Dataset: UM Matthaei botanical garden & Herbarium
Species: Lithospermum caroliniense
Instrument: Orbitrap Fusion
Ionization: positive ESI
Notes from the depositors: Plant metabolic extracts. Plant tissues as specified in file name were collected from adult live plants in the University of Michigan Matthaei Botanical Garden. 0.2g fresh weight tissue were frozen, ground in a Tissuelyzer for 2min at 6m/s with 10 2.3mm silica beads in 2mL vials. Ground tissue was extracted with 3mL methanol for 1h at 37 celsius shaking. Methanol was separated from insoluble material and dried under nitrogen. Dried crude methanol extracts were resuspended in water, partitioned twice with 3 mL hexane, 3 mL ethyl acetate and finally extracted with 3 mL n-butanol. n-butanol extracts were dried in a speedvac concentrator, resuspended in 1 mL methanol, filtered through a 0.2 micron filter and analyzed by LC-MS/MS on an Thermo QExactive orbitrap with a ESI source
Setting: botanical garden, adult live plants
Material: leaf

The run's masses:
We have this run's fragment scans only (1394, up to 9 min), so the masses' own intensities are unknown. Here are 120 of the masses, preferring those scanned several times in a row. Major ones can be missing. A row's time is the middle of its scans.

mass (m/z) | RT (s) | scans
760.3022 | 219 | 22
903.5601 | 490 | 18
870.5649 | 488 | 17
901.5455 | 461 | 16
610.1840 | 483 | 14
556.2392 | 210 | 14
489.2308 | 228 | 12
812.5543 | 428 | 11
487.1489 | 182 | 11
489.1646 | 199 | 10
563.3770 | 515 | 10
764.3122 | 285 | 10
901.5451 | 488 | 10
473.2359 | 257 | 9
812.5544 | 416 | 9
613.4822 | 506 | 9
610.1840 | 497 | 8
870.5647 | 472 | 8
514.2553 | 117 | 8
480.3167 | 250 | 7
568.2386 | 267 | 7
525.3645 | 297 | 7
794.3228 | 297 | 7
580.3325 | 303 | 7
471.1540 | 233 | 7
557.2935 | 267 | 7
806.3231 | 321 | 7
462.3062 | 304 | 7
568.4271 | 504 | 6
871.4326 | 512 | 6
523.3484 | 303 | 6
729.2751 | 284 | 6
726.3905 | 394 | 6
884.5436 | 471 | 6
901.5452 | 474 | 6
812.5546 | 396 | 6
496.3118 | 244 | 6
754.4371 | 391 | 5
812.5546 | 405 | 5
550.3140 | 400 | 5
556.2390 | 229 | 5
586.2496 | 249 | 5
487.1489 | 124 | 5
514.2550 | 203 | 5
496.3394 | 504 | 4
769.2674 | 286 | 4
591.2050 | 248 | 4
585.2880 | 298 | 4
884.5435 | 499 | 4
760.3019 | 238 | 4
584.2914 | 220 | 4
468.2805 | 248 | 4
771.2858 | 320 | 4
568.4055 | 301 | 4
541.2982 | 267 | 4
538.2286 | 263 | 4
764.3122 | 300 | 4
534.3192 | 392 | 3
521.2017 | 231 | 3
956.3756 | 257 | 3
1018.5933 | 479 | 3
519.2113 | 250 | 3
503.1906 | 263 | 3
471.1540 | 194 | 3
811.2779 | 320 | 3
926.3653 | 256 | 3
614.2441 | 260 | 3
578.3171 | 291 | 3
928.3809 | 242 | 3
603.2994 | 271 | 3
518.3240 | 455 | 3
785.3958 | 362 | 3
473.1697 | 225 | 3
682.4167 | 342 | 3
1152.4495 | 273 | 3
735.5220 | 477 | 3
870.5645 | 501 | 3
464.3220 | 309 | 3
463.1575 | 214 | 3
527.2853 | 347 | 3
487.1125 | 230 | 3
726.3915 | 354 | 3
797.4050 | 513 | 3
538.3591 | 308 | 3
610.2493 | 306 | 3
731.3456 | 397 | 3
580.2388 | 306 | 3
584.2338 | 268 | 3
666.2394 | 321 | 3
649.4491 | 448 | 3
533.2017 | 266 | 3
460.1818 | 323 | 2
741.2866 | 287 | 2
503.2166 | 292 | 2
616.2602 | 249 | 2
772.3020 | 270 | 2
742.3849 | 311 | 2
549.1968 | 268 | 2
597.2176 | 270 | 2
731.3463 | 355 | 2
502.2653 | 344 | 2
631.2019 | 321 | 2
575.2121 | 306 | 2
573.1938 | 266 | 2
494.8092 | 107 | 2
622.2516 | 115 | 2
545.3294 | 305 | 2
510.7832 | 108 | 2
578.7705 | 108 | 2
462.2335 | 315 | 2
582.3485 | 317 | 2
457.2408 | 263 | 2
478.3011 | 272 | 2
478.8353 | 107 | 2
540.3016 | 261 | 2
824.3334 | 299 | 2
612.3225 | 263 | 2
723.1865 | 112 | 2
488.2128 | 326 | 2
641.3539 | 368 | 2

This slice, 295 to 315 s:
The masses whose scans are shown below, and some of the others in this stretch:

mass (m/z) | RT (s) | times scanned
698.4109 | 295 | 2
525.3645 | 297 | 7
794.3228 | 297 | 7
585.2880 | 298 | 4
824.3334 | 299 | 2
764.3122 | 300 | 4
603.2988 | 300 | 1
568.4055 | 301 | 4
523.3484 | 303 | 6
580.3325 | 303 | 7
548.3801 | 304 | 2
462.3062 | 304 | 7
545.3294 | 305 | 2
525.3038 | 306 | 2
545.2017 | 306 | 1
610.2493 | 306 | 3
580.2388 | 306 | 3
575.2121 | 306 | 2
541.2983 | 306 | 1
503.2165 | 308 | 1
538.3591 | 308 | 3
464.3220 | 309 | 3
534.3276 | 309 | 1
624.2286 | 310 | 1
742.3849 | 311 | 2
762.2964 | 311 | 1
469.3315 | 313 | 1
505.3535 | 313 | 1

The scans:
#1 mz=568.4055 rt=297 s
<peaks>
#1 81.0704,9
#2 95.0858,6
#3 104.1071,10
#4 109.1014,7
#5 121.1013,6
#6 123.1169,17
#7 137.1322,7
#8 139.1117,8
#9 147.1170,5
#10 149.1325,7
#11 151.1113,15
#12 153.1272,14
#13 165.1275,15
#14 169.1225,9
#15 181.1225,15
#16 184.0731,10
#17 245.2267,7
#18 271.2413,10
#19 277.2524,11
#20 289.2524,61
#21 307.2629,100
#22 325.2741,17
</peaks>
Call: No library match. Candidate ion formulas, none certain: C28H58NO10+ 0.65. Under C28H58NO10+: fragments: 307.2629 C20H35O2+, 289.2524 C20H33O+, 277.2524 C19H33O+, 271.2413 C20H31+, 245.2267 C18H29+, 181.1225 C11H17O2+, 169.1225 C10H17O2+, 165.1275 C11H17O+, 153.1272 C10H17O+, 151.1113 C10H15O+, 149.1325 C11H17+, 147.1170 C11H15+, 139.1117 C9H15O+, 137.1322 C10H17+, 123.1169 C9H15+, 121.1013 C9H13+, 109.1014 C8H13+, 95.0858 C7H11+, 81.0704 C6H9+.

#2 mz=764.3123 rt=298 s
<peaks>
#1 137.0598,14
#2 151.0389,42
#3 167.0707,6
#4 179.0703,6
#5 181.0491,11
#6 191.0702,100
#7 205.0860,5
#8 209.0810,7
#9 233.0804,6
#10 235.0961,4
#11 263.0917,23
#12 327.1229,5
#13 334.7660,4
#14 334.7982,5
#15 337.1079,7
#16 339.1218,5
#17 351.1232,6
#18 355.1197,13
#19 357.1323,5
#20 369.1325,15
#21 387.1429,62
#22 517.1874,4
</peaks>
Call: Tentatively COc1cc(C2OC(c3cc(OC)c(OC(CO)C(O)c4ccc(OC5OC(CO)C(O)C(O)C5O)c(OC)c4)c(OC)c3)C3COCC23)ccc1O or a related isomer (C37H46O16, [M+NH4]+). (p = 0.52).
Peak formulas, by exact mass: 387.1429 C21H23O7+ | 369.1325 C21H21O6+ | 357.1323 C20H21O6+ | 355.1197 C23H17NO3+• | 351.1232 C21H19O5+ | 339.1218 C20H19O5+ | 337.1079 C20H17O5+ | 327.1229 C19H19O5+ | 263.0917 C14H15O5+ | 235.0961 C13H15O4+ | 233.0804 C13H13O4+ | 209.0810 C11H13O4+ | 205.0860 C12H13O3+ | 191.0702 C11H11O3+ | 181.0491 C9H9O4+ | 179.0703 C10H11O3+ | 167.0707 C9H11O3+ | 151.0389 C8H7O3+ | 137.0598 C8H9O2+

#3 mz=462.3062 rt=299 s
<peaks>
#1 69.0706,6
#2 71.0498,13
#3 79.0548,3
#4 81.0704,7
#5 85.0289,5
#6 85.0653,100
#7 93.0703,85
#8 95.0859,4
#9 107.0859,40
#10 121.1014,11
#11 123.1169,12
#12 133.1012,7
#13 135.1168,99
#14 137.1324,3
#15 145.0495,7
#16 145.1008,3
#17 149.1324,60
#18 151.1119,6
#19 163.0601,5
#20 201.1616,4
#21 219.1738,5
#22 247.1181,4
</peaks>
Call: Likely formula C23H40O8 ([M+NH4]+, ion C23H44NO8+). (p = 0.87).
Peak formulas, by exact mass: 219.1738 C15H23O+ | 163.0601 C6H11O5+ | 151.1119 C10H15O+ | 149.1324 C11H17+ | 145.0495 C6H9O4+ | 135.1168 C10H15+ | 133.1012 C10H13+ | 123.1169 C9H15+ | 121.1014 C9H13+ | 107.0859 C8H11+ | 93.0703 C7H9+ | 85.0653 C5H9O+ | 85.0289 C4H5O2+ | 81.0704 C6H9+ | 71.0498 C4H7O+ | 69.0706 C5H9+

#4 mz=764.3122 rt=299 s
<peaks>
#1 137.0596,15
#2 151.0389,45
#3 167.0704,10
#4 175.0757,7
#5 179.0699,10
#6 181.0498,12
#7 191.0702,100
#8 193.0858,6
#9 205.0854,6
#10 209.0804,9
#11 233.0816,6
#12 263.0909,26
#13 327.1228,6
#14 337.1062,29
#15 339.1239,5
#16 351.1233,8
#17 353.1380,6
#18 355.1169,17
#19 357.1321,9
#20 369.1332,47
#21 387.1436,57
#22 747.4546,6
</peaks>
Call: Tentatively COc1cc(C2OC(c3cc(OC)c(OC(CO)C(O)c4ccc(OC5OC(CO)C(O)C(O)C5O)c(OC)c4)c(OC)c3)C3COCC23)ccc1O or a related isomer (C37H46O16, [M+NH4]+). (p = 0.52).
Peak formulas, by exact mass: 387.1436 C21H23O7+ | 369.1332 C21H21O6+ | 355.1169 C20H19O6+ | 353.1380 C21H21O5+ | 351.1233 C21H19O5+ | 337.1062 C20H17O5+ | 327.1228 C19H19O5+ | 263.0909 C14H15O5+ | 233.0816 C13H13O4+ | 209.0804 C11H13O4+ | 205.0854 C12H13O3+ | 193.0858 C11H13O3+ | 191.0702 C11H11O3+ | 181.0498 C9H9O4+ | 179.0699 C10H11O3+ | 175.0757 C11H11O2+ | 167.0704 C9H11O3+ | 151.0389 C8H7O3+ | 137.0596 C8H9O2+

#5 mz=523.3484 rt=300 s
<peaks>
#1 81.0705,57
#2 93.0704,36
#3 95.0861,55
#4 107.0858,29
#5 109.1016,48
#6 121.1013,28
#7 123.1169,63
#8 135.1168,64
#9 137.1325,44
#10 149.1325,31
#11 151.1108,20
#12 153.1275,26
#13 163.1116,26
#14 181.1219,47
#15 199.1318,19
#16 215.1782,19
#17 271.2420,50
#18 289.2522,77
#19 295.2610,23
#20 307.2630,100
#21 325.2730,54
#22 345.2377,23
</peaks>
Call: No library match. Candidate ion formulas, none certain: C27H47N4O6+ 0.14. Fragments with one fitting formula: 163.1116 C11H15O+, 153.1275 C10H17O+, 149.1325 C11H17+, 137.1325 C10H17+, 135.1168 C10H15+, 123.1169 C9H15+, 121.1013 C9H13+, 109.1016 C8H13+, 107.0858 C8H11+.

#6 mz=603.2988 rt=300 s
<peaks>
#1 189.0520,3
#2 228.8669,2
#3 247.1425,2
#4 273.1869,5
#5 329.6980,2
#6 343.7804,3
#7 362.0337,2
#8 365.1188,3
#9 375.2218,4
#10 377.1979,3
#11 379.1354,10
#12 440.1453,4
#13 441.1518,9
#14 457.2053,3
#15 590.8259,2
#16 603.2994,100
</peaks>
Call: Tentative composition C27H48NaO13+. Another ion of the same compound would help confirm this.

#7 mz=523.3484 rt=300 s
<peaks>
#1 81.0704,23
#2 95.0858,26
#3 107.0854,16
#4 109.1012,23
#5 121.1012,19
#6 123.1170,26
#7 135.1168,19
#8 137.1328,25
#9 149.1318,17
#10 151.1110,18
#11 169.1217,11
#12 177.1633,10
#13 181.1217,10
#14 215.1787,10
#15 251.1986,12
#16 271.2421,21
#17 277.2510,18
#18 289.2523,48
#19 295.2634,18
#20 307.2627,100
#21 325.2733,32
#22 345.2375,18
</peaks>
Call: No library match. Candidate ion formulas, none certain: C27H47N4O6+ 0.13. Fragments with one fitting formula: 137.1328 C10H17+, 135.1168 C10H15+, 123.1170 C9H15+, 121.1012 C9H13+, 109.1012 C8H13+, 107.0854 C8H11+, 95.0858 C7H11+.

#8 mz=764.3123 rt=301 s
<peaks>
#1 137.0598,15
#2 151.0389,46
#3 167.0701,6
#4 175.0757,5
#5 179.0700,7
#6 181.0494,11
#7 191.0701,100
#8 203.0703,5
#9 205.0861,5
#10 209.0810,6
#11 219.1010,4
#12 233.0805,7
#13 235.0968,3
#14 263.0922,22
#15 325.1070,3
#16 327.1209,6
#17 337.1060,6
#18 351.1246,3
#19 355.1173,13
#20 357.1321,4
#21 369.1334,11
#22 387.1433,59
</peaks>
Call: Tentatively COc1cc(C2OC(c3cc(OC)c(OC(CO)C(O)c4ccc(OC5OC(CO)C(O)C(O)C5O)c(OC)c4)c(OC)c3)C3COCC23)ccc1O or a related isomer (C37H46O16, [M+NH4]+). (p = 0.52).
Peak formulas, by exact mass: 387.1433 C21H23O7+ | 369.1334 C21H21O6+ | 355.1173 C20H19O6+ | 263.0922 C14H15O5+ | 233.0805 C13H13O4+ | 209.0810 C11H13O4+ | 205.0861 C12H13O3+ | 203.0703 C12H11O3+ | 191.0701 C11H11O3+ | 181.0494 C9H9O4+ | 179.0700 C10H11O3+ | 175.0757 C11H11O2+ | 167.0701 C9H11O3+ | 151.0389 C8H7O3+ | 137.0598 C8H9O2+

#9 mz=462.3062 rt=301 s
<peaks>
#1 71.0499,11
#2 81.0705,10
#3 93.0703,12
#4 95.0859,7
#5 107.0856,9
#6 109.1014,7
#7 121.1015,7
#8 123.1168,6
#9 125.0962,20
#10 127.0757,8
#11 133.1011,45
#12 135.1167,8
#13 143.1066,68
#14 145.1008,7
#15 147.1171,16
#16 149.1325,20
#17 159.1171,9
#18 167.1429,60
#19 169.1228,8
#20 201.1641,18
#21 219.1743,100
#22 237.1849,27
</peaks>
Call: Likely formula C23H40O8 ([M+NH4]+, ion C23H44NO8+). (p = 0.81).
Peak formulas, by exact mass: 237.1849 C15H25O2+ | 219.1743 C15H23O+ | 201.1641 C15H21+ | 169.1228 C10H17O2+ | 167.1429 C11H19O+ | 159.1171 C12H15+ | 149.1325 C11H17+ | 147.1171 C11H15+ | 145.1008 C11H13+ | 143.1066 C8H15O2+ | 135.1167 C10H15+ | 133.1011 C10H13+ | 127.0757 C7H11O2+ | 125.0962 C8H13O+ | 123.1168 C9H15+ | 121.1015 C9H13+ | 109.1014 C8H13+ | 107.0856 C8H11+ | 95.0859 C7H11+ | 93.0703 C7H9+ | 81.0705 C6H9+ | 71.0499 C4H7O+

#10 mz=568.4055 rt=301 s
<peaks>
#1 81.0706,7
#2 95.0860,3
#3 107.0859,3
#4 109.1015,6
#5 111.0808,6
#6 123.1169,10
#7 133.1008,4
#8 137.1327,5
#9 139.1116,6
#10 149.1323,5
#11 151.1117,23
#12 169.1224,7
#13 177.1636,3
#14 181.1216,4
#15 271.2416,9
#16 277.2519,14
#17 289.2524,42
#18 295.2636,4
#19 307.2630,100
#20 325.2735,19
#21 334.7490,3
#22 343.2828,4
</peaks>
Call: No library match. No confident formula. Fragments with one fitting formula: 169.1224 C10H17O2+, 151.1117 C10H15O+, 149.1323 C11H17+, 139.1116 C9H15O+, 137.1327 C10H17+, 123.1169 C9H15+, 111.0808 C7H11O+, 109.1015 C8H13+.

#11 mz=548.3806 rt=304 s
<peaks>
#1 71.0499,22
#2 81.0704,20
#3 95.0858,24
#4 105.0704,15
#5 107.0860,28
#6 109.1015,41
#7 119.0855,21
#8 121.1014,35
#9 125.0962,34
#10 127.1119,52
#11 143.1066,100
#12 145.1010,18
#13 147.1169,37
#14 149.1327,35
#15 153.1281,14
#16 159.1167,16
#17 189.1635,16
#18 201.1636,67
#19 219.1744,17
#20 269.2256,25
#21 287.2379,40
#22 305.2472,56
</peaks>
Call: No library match. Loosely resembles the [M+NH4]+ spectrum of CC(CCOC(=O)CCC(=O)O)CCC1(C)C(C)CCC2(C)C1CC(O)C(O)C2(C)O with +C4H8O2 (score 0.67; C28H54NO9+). No confident formula. Fragments with one fitting formula: 159.1167 C12H15+, 149.1327 C11H17+, 147.1169 C11H15+, 145.1010 C11H13+, 143.1066 C8H15O2+, 127.1119 C8H15O+, 125.0962 C8H13O+, 121.1014 C9H13+, 119.0855 C9H11+, 109.1015 C8H13+, 107.0860 C8H11+, 95.0858 C7H11+.

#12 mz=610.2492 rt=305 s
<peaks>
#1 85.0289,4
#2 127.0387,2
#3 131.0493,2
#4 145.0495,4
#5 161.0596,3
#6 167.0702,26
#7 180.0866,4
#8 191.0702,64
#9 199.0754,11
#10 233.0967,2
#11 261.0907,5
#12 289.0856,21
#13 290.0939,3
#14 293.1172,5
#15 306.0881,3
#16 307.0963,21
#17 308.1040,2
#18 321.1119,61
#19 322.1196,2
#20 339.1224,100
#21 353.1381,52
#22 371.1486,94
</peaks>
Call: Likely formula C29H36O13 ([M+NH4]+, ion C29H40NO13+). (p = 1.00). Likely class: 2-arylbenzofuran flavonoids.
Structure candidates for C29H36O13 [M+NH4]+, most likely first: COc1cc(C2Oc3c(OC)cc(C=CCO)cc3C2COC(C)=O)cc(OC)c1OC1OC(CO)C(O)C(O)C1O (in silico), p=0.12 | not listed, p=0.88
Peak formulas, by exact mass: 371.1486 C21H23O6+ | 353.1381 C21H21O5+ | 339.1224 C20H19O5+ | 321.1119 C20H17O4+ | 307.0963 C19H15O4+ | 293.1172 C19H17O3+ | 289.0856 C19H13O3+ | 261.0907 C18H13O2+ | 199.0754 C13H11O2+ | 191.0702 C11H11O3+ | 180.0866 C6H14NO5+ | 167.0702 C9H11O3+

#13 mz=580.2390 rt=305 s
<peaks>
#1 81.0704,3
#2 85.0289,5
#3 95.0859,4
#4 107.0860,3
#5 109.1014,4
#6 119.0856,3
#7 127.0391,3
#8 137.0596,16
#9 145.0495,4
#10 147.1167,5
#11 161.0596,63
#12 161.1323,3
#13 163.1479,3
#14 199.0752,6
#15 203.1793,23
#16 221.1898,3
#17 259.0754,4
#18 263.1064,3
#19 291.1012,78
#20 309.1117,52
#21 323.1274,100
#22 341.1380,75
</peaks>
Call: Likely formula C28H34O12 ([M+NH4]+, ion C28H38NO12+). (p = 0.99). Likely class: 2-arylbenzofuran flavonoids.
Structure candidates for C28H34O12 [M+NH4]+, most likely first: COc1cc(C2Oc3c(OC)cc(C=CCO)cc3C2COC(C)=O)ccc1OC1OC(CO)C(O)C(O)C1O (in silico), p=0.13 | not listed, p=0.87
Peak formulas, by exact mass: 341.1380 C20H21O5+ | 323.1274 C20H19O4+ | 309.1117 C19H17O4+ | 291.1012 C19H15O3+ | 203.1793 C15H23+ | 199.0752 C13H11O2+ | 161.0596 C10H9O2+ | 147.1167 C11H15+ | 137.0596 C8H9O2+ | 95.0859 C7H11+ | 85.0289 C4H5O2+

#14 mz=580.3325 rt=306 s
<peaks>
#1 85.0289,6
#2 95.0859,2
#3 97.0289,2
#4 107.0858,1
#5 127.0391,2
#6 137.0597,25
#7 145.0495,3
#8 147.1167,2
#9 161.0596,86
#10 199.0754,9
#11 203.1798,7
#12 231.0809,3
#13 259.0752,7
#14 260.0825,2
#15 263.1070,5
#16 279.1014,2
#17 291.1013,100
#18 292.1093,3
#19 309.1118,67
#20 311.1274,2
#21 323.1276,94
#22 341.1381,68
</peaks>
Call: Likely formula C27H46O12 ([M+NH4]+, ion C27H50NO12+). (p = 0.93). Likely class: Prenol lipids. This scan alone may not settle the call.
Peak formulas, by exact mass: 309.1118 C19H17O4+ | 291.1013 C19H15O3+ | 263.1070 C18H15O2+ | 259.0752 C18H11O2+ | 203.1798 C15H23+ | 199.0754 C13H11O2+ | 161.0596 C10H9O2+ | 137.0597 C8H9O2+ | 85.0289 C4H5O2+

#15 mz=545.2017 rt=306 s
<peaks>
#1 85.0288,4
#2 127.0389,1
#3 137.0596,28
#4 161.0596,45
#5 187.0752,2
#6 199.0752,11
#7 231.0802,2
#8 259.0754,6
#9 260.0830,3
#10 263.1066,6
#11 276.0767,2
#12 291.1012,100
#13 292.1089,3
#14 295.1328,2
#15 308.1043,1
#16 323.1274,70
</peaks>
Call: Comes out with scan 13, and together they fit one molecule, C28H34O12, as [M+NH4]+ there and [M+H-H2O]+ here. That would make the ion C28H33O11+.
Peak formulas, by exact mass: 323.1274 C20H19O4+ | 291.1012 C19H15O3+ | 263.1066 C18H15O2+ | 259.0754 C18H11O2+ | 199.0752 C13H11O2+ | 161.0596 C10H9O2+ | 137.0596 C8H9O2+

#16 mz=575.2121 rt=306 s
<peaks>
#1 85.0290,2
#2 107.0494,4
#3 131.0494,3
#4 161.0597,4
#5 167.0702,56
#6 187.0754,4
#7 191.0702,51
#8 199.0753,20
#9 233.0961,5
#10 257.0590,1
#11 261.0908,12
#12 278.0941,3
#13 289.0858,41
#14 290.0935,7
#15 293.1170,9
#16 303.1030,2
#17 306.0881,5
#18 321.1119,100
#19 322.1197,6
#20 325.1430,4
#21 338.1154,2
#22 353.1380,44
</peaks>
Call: Elutes with scan 12, and together they fit one molecule, C29H36O13, as [M+NH4]+ there and [M+H-H2O]+ here. So this ion is probably C29H35O12+.
Peak formulas, by exact mass: 353.1380 C21H21O5+ | 321.1119 C20H17O4+ | 293.1170 C19H17O3+ | 289.0858 C19H13O3+ | 261.0908 C18H13O2+ | 233.0961 C17H13O+ | 199.0753 C13H11O2+ | 191.0702 C11H11O3+ | 187.0754 C12H11O2+ | 167.0702 C9H11O3+ | 161.0597 C10H9O2+ | 107.0494 C7H7O+

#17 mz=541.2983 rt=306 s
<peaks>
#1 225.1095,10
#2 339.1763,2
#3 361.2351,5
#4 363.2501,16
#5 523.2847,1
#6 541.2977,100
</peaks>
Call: Tentative composition C26H46NaO10+. Another ion of the same compound would help confirm this. (p = 0.79).
Peak formulas, by exact mass: 541.2977 precursor | 363.2501 C20H36NaO4+ (loss of C6H10O6) | 361.2351 C20H34NaO4+ (loss of C6H12O6) | 225.1095 C10H18NaO4+

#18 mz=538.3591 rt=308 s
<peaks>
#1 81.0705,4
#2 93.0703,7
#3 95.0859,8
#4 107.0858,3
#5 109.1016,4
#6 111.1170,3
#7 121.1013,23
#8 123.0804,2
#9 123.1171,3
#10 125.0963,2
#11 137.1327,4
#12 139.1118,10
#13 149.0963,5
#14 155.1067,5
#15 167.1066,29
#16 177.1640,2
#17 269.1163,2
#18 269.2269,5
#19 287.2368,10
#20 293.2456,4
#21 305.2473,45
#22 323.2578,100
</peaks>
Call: Tentative composition C26H52NO10+. This scan alone may not settle the call. Some main peaks are unassigned, so the spectrum may be mixed.

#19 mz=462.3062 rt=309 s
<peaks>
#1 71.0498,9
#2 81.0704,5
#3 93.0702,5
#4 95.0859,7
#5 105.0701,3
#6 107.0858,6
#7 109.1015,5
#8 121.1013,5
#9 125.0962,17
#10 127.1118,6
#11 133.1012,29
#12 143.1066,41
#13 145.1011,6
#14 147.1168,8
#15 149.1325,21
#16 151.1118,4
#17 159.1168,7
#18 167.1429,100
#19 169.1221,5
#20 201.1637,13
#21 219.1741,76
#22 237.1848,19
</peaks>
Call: Likely formula C23H40O8 ([M+NH4]+, ion C23H44NO8+). (p = 0.81).
Peak formulas, by exact mass: 237.1848 C15H25O2+ | 219.1741 C15H23O+ | 201.1637 C15H21+ | 169.1221 C10H17O2+ | 167.1429 C11H19O+ | 159.1168 C12H15+ | 149.1325 C11H17+ | 147.1168 C11H15+ | 145.1011 C11H13+ | 143.1066 C8H15O2+ | 133.1012 C10H13+ | 127.1118 C8H15O+ | 125.0962 C8H13O+ | 121.1013 C9H13+ | 109.1015 C8H13+ | 107.0858 C8H11+ | 95.0859 C7H11+ | 93.0702 C7H9+ | 81.0704 C6H9+ | 71.0498 C4H7O+

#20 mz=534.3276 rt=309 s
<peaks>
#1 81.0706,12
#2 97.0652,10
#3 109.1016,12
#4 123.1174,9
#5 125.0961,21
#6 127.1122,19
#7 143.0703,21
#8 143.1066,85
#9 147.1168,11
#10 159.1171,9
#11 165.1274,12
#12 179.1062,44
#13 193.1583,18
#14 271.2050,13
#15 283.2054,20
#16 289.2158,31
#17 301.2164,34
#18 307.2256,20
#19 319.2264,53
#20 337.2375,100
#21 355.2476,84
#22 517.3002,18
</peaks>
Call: Tentative composition C26H48NO10+. (p = 0.55).
Peak formulas, by exact mass: 517.3002 C26H45O10+ (loss of NH3) | 355.2476 C20H35O5+ (loss of C6H13NO5) | 337.2375 C20H33O4+ (loss of C6H15NO6) | 289.2158 C19H29O2+ | 283.2054 C20H27O+ | 271.2050 C19H27O+ | 193.1583 C13H21O+ | 179.1062 C11H15O2+ | 165.1274 C11H17O+ | 159.1171 C12H15+ | 147.1168 C11H15+ | 143.1066 C8H15O2+ | 143.0703 C7H11O3+ | 127.1122 C8H15O+ | 125.0961 C8H13O+ | 123.1174 C9H15+ | 109.1016 C8H13+ | 97.0652 C6H9O+ | 81.0706 C6H9+

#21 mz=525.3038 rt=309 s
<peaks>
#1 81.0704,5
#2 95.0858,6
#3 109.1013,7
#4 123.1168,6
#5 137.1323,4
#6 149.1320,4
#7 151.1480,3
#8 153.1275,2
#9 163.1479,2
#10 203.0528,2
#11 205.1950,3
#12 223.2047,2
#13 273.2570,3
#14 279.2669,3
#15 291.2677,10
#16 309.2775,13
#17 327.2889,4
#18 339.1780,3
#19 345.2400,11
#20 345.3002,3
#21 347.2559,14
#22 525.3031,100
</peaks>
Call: Likely formula C26H46O9 ([M+Na]+, ion C26H46NaO9+). This scan alone may not settle the call. (p = 0.90).
Peak formulas, by exact mass: 525.3031 precursor | 347.2559 C20H36NaO3+ (loss of C6H10O6) | 345.3002 C20H41O4+ (loss of C6H5NaO5) | 345.2400 C20H34NaO3+ (loss of C6H12O6) | 339.1780 C16H28NaO6+ (loss of C10H18O3) | 327.2889 C20H39O3+ (loss of C6H7NaO6) | 291.2677 C20H35O+ | 273.2570 C20H33+ | 223.2047 C15H27O+ | 205.1950 C15H25+ | 203.0528 C6H12NaO6+ | 163.1479 C12H19+ | 153.1275 C10H17O+ | 151.1480 C11H19+ | 149.1320 C11H17+ | 137.1323 C10H17+ | 123.1168 C9H15+ | 109.1013 C8H13+ | 95.0858 C7H11+ | 81.0704 C6H9+

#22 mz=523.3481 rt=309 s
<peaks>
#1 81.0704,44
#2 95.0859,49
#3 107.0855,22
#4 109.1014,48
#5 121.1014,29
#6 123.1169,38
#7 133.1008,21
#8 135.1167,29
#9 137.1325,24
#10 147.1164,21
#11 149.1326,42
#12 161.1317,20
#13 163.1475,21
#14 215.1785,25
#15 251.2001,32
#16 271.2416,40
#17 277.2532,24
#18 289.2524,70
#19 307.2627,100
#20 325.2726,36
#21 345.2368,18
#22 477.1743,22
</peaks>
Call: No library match. No confident formula. Fragments with one fitting formula: 149.1326 C11H17+, 147.1164 C11H15+, 137.1325 C10H17+, 135.1167 C10H15+, 133.1008 C10H13+, 123.1169 C9H15+, 121.1014 C9H13+, 109.1014 C8H13+, 107.0855 C8H11+, 95.0859 C7H11+.

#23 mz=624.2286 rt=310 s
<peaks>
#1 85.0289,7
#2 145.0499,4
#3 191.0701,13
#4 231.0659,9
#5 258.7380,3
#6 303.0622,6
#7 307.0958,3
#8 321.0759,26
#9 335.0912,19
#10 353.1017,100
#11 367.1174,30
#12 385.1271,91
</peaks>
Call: Tentative composition C29H38NO14+. (p = 0.74).
Peak formulas, by exact mass: 385.1271 C21H21O7+ | 367.1174 C21H19O6+ | 353.1017 C20H17O6+ | 335.0912 C20H15O5+ | 321.0759 C19H13O5+ | 231.0659 C13H11O4+ | 191.0701 C11H11O3+ | 145.0499 C6H9O4+ | 85.0289 C4H5O2+

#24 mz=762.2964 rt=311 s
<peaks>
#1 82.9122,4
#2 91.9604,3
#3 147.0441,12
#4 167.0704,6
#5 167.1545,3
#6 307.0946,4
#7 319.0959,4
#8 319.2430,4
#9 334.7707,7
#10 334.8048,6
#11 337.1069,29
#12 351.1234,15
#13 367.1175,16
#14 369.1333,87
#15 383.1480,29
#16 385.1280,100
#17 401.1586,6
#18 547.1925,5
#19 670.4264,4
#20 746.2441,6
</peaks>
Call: Likely formula C37H44O16 ([M+NH4]+, ion C37H48NO16+). (p = 0.88).
Peak formulas, by exact mass: 401.1586 C22H25O7+ | 385.1280 C21H21O7+ | 383.1480 C22H23O6+ | 369.1333 C21H21O6+ | 367.1175 C21H19O6+ | 351.1234 C21H19O5+ | 337.1069 C20H17O5+ | 167.0704 C9H11O3+ | 147.0441 C9H7O2+

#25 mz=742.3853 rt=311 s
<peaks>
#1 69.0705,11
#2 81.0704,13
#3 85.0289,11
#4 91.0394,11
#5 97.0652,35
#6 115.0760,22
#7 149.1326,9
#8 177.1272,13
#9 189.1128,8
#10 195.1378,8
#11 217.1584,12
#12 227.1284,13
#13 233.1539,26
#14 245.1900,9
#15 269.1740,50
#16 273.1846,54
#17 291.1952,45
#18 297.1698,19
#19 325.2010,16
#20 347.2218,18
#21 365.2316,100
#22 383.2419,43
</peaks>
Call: Likely formula C33H56O17 ([M+NH4]+, ion C33H60NO17+). This scan alone may not settle the call. (p = 0.88).
Peak formulas, by exact mass: 383.2419 C21H35O6+ | 365.2316 C21H33O5+ | 347.2218 C21H31O4+ | 325.2010 C18H29O5+ | 297.1698 C16H25O5+ | 291.1952 C18H27O3+ | 273.1846 C18H25O2+ | 269.1740 C15H25O4+ | 245.1900 C17H25O+ | 233.1539 C15H21O2+ | 227.1284 C12H19O4+ | 217.1584 C15H21O+ | 195.1378 C12H19O2+ | 189.1128 C9H17O4+ | 177.1272 C12H17O+ | 149.1326 C11H17+ | 115.0760 C6H11O2+ | 97.0652 C6H9O+ | 91.0394 C3H7O3+ | 85.0289 C4H5O2+ | 81.0704 C6H9+ | 69.0705 C5H9+

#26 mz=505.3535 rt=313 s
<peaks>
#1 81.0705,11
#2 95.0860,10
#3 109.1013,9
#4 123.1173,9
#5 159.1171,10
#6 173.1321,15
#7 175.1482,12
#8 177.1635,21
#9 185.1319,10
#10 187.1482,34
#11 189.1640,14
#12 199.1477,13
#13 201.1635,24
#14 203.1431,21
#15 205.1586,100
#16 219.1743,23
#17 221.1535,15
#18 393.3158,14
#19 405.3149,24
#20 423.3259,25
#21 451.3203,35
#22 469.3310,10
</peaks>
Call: Likely formula C30H48O6 ([M+H]+, ion C30H49O6+). (p = 0.99).
Structure candidates for C30H48O6 [M+H]+, most likely first: Myrianthic acid, CC1CCC2(C(=O)O)CCC3(C)C(=CCC4C5(C)CC(O)C(O)C(C)(CO)C5CCC43C)C2C1(C)O, p=0.15 | Arjungenin, CC1(C)CCC2(C(=O)O)CCC3(C)C(=CCC4C5(C)CC(O)C(O)C(C)(CO)C5CCC43C)C2C1O, p=0.10 | 1,2,3,19-Tetrahydroxyurs-12-en-28-oic acid, CC1CCC2(C(=O)O)CCC3(C)C(=CCC4C5(C)C(O)C(O)C(O)C(C)(C)C5CCC43C)C2C1(C)O, p=0.04 | not listed, p=0.71
Peak formulas, by exact mass: 469.3310 C30H45O4+ (loss of 2 H2O) | 451.3203 C30H43O3+ (loss of 3 H2O) | 423.3259 C29H43O2+ | 405.3149 C29H41O+ | 393.3158 C28H41O+ | 221.1535 C14H21O2+ | 219.1743 C15H23O+ | 205.1586 C14H21O+ | 203.1431 C14H19O+ | 201.1635 C15H21+ | 199.1477 C15H19+ | 189.1640 C14H21+ | 187.1482 C14H19+ | 185.1319 C14H17+ | 177.1635 C13H21+ | 175.1482 C13H19+ | 173.1321 C13H17+ | 159.1171 C12H15+ | 123.1173 C9H15+ | 109.1013 C8H13+ | 95.0860 C7H11+ | 81.0705 C6H9+

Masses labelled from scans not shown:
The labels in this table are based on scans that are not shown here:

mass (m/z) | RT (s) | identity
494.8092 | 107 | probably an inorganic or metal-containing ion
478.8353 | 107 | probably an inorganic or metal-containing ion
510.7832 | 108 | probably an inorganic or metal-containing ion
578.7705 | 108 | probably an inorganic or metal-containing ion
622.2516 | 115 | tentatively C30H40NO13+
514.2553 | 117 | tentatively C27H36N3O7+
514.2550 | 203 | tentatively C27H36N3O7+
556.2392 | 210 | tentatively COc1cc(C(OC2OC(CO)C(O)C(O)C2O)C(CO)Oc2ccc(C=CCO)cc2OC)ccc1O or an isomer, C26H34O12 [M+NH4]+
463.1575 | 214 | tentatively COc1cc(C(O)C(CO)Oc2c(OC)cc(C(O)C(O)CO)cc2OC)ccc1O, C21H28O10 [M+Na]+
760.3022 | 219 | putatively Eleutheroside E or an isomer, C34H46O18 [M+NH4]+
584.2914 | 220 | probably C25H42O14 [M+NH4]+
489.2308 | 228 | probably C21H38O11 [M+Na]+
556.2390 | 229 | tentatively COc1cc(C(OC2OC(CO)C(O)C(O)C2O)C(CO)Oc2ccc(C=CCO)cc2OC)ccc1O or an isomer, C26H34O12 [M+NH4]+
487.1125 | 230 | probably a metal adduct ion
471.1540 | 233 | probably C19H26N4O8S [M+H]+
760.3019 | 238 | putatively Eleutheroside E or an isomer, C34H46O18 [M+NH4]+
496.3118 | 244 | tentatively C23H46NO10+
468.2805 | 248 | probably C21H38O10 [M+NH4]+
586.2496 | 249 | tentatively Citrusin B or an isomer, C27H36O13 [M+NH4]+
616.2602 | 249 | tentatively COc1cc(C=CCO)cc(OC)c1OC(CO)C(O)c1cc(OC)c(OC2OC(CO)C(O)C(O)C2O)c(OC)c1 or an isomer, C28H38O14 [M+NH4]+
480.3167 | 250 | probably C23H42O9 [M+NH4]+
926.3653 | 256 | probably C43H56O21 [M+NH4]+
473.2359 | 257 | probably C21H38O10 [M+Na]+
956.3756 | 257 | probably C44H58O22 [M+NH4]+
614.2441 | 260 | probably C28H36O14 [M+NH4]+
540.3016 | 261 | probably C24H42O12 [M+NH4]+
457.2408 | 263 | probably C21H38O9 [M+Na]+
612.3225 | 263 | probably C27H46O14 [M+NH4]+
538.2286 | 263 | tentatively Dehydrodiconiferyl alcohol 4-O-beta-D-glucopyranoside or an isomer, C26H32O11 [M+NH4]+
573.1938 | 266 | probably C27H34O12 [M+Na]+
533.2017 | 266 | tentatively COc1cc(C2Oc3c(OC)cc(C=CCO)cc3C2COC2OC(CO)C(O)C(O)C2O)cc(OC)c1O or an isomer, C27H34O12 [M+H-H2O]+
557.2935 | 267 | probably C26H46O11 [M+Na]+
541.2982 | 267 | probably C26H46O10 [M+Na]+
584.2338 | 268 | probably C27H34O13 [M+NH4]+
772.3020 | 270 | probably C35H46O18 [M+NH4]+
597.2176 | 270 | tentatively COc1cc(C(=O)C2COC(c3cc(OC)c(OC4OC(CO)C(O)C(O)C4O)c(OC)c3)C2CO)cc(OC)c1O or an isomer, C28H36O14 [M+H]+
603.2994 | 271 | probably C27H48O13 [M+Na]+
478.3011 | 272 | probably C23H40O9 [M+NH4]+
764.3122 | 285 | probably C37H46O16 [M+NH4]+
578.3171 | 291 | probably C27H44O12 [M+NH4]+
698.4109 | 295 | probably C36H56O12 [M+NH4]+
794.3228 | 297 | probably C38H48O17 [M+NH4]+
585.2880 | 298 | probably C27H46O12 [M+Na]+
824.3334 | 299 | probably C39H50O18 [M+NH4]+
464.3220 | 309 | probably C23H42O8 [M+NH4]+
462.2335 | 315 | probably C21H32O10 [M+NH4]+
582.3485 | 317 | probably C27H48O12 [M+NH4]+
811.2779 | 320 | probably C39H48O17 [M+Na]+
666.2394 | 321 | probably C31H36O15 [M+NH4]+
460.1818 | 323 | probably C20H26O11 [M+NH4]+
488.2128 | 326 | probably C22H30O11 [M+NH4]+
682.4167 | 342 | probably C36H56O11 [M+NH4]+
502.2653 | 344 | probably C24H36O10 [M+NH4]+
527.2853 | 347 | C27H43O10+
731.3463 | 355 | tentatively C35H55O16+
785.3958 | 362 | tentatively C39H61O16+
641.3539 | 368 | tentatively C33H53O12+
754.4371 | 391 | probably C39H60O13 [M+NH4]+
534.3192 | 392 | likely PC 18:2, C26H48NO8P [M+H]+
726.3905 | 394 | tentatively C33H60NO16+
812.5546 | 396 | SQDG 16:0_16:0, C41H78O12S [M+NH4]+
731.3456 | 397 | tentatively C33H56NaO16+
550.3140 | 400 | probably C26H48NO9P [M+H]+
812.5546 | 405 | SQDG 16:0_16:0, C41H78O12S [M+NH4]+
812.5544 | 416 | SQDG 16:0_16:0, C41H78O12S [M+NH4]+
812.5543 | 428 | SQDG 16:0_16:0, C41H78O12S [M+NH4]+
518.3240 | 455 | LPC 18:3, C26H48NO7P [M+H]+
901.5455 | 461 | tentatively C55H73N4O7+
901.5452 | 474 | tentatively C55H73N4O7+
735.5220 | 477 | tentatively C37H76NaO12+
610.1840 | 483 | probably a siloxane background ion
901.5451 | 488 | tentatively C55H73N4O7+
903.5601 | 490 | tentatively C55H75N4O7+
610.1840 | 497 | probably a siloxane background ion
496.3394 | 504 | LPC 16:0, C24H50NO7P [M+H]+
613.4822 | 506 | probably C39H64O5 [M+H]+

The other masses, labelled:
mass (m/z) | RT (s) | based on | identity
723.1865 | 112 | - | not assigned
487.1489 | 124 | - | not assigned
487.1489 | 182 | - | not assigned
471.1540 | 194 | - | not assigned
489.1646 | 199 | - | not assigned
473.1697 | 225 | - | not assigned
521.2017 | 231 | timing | probably [M+H-H2O]+ of the molecule that gives 556.2390 (C26H34O12)
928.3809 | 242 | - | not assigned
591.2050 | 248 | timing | probably [M+Na]+ of the molecule that gives 586.2496 (tentatively Citrusin B or an isomer)
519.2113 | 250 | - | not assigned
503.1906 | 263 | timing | probably [M+H-H2O]+ of the molecule that gives 538.2286 (C26H32O11)
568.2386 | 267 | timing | probably [M+NH4]+ of the molecule that gives 533.2017 (C27H34O12)
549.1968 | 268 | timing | probably [M+H-H2O]+ of the molecule that gives 584.2338 (C27H34O13)
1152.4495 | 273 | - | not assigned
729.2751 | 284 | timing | probably [M+H-H2O]+ of the molecule that gives 764.3122 (C37H46O16)
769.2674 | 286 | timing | probably [M+Na]+ of the molecule that gives 764.3122 (C37H46O16)
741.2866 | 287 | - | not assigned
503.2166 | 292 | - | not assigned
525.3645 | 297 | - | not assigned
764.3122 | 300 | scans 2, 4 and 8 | tentatively COc1cc(C2OC(c3cc(OC)c(OC(CO)C(O)c4ccc(OC5OC(CO)C(O)C(O)C5O)c(OC)c4)c(OC)c3)C3COCC23)ccc1O or an isomer, C37H46O16 [M+NH4]+
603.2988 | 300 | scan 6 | tentatively C27H48NaO13+
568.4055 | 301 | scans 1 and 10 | not assigned
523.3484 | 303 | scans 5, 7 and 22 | not assigned
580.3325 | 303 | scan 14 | probably C27H46O12 [M+NH4]+
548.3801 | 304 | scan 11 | not assigned
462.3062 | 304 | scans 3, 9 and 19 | probably C23H40O8 [M+NH4]+
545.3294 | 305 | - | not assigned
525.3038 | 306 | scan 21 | probably C26H46O9 [M+Na]+
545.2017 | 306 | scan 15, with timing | probably [M+H-H2O]+ of the molecule that gives 580.2388 (C28H34O12)
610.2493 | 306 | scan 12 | probably C29H36O13 [M+NH4]+
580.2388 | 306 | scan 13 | probably C28H34O12 [M+NH4]+
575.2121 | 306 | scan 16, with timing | probably [M+H-H2O]+ of the molecule that gives 610.2493 (C29H36O13)
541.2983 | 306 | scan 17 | tentatively C26H46NaO10+
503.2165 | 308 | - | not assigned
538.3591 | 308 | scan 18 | tentatively C26H52NO10+ (the spectrum may be mixed)
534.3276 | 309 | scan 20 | tentatively C26H48NO10+
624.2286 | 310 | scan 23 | tentatively C29H38NO14+
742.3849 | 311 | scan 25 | probably C33H56O17 [M+NH4]+
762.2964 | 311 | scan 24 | probably C37H44O16 [M+NH4]+
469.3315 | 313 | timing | probably [M+H-2H2O]+ of the molecule that gives 505.3535 (C30H48O6)
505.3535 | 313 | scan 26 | probably C30H48O6 [M+H]+
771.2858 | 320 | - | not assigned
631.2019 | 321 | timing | probably [M+H-H2O]+ of the molecule that gives 666.2394 (C31H36O15)
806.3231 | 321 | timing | probably [M+NH4]+ of the molecule that gives 811.2779 (C39H48O17)
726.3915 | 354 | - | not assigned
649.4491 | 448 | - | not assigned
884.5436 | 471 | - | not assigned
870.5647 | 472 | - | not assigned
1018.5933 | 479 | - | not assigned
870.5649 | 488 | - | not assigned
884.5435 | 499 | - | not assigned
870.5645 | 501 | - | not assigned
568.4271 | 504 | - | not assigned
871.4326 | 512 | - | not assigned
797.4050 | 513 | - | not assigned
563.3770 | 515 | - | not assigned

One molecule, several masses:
- At 229 s, 2 masses probably come from one molecule, tentatively COc1cc(C(OC2OC(CO)C(O)C(O)C2O)C(CO)Oc2ccc(C=CCO)cc2OC)ccc1O or an isomer (C26H34O12): 556.2390 [M+NH4]+ and 521.2017 [M+H-H2O]+.
- At 249 s, 2 masses probably come from one molecule, tentatively Citrusin B or an isomer (C27H36O13): 586.2496 [M+NH4]+ and 591.2050 [M+Na]+.
- At 263 s, 2 masses probably come from one molecule, tentatively Dehydrodiconiferyl alcohol 4-O-beta-D-glucopyranoside or an isomer (C26H32O11): 538.2286 [M+NH4]+ and 503.1906 [M+H-H2O]+.
- At 266 s, 2 masses probably come from one molecule, tentatively COc1cc(C2Oc3c(OC)cc(C=CCO)cc3C2COC2OC(CO)C(O)C(O)C2O)cc(OC)c1O or an isomer (C27H34O12): 533.2017 [M+H-H2O]+ and 568.2386 [M+NH4]+.
- At 268 s, 2 masses probably come from one molecule, C27H34O13: 584.2338 [M+NH4]+ and 549.1968 [M+H-H2O]+.
- At 285 s, 3 masses probably come from one molecule, C37H46O16: 764.3122 [M+NH4]+, 769.2674 [M+Na]+ and 729.2751 [M+H-H2O]+.
- At 306 s, 2 masses probably come from one molecule, C29H36O13: 610.2493 [M+NH4]+ and 575.2121 [M+H-H2O]+.
- At 306 s, 2 masses probably come from one molecule, C28H34O12: 580.2388 [M+NH4]+ and 545.2017 [M+H-H2O]+.
- At 313 s, 2 masses probably come from one molecule, C30H48O6: 505.3535 [M+H]+ and 469.3315 [M+H-2H2O]+.
- At 320 s, 2 masses probably come from one molecule, C39H48O17: 811.2779 [M+Na]+ and 806.3231 [M+NH4]+.
- At 321 s, 2 masses probably come from one molecule, C31H36O15: 666.2394 [M+NH4]+ and 631.2019 [M+H-H2O]+.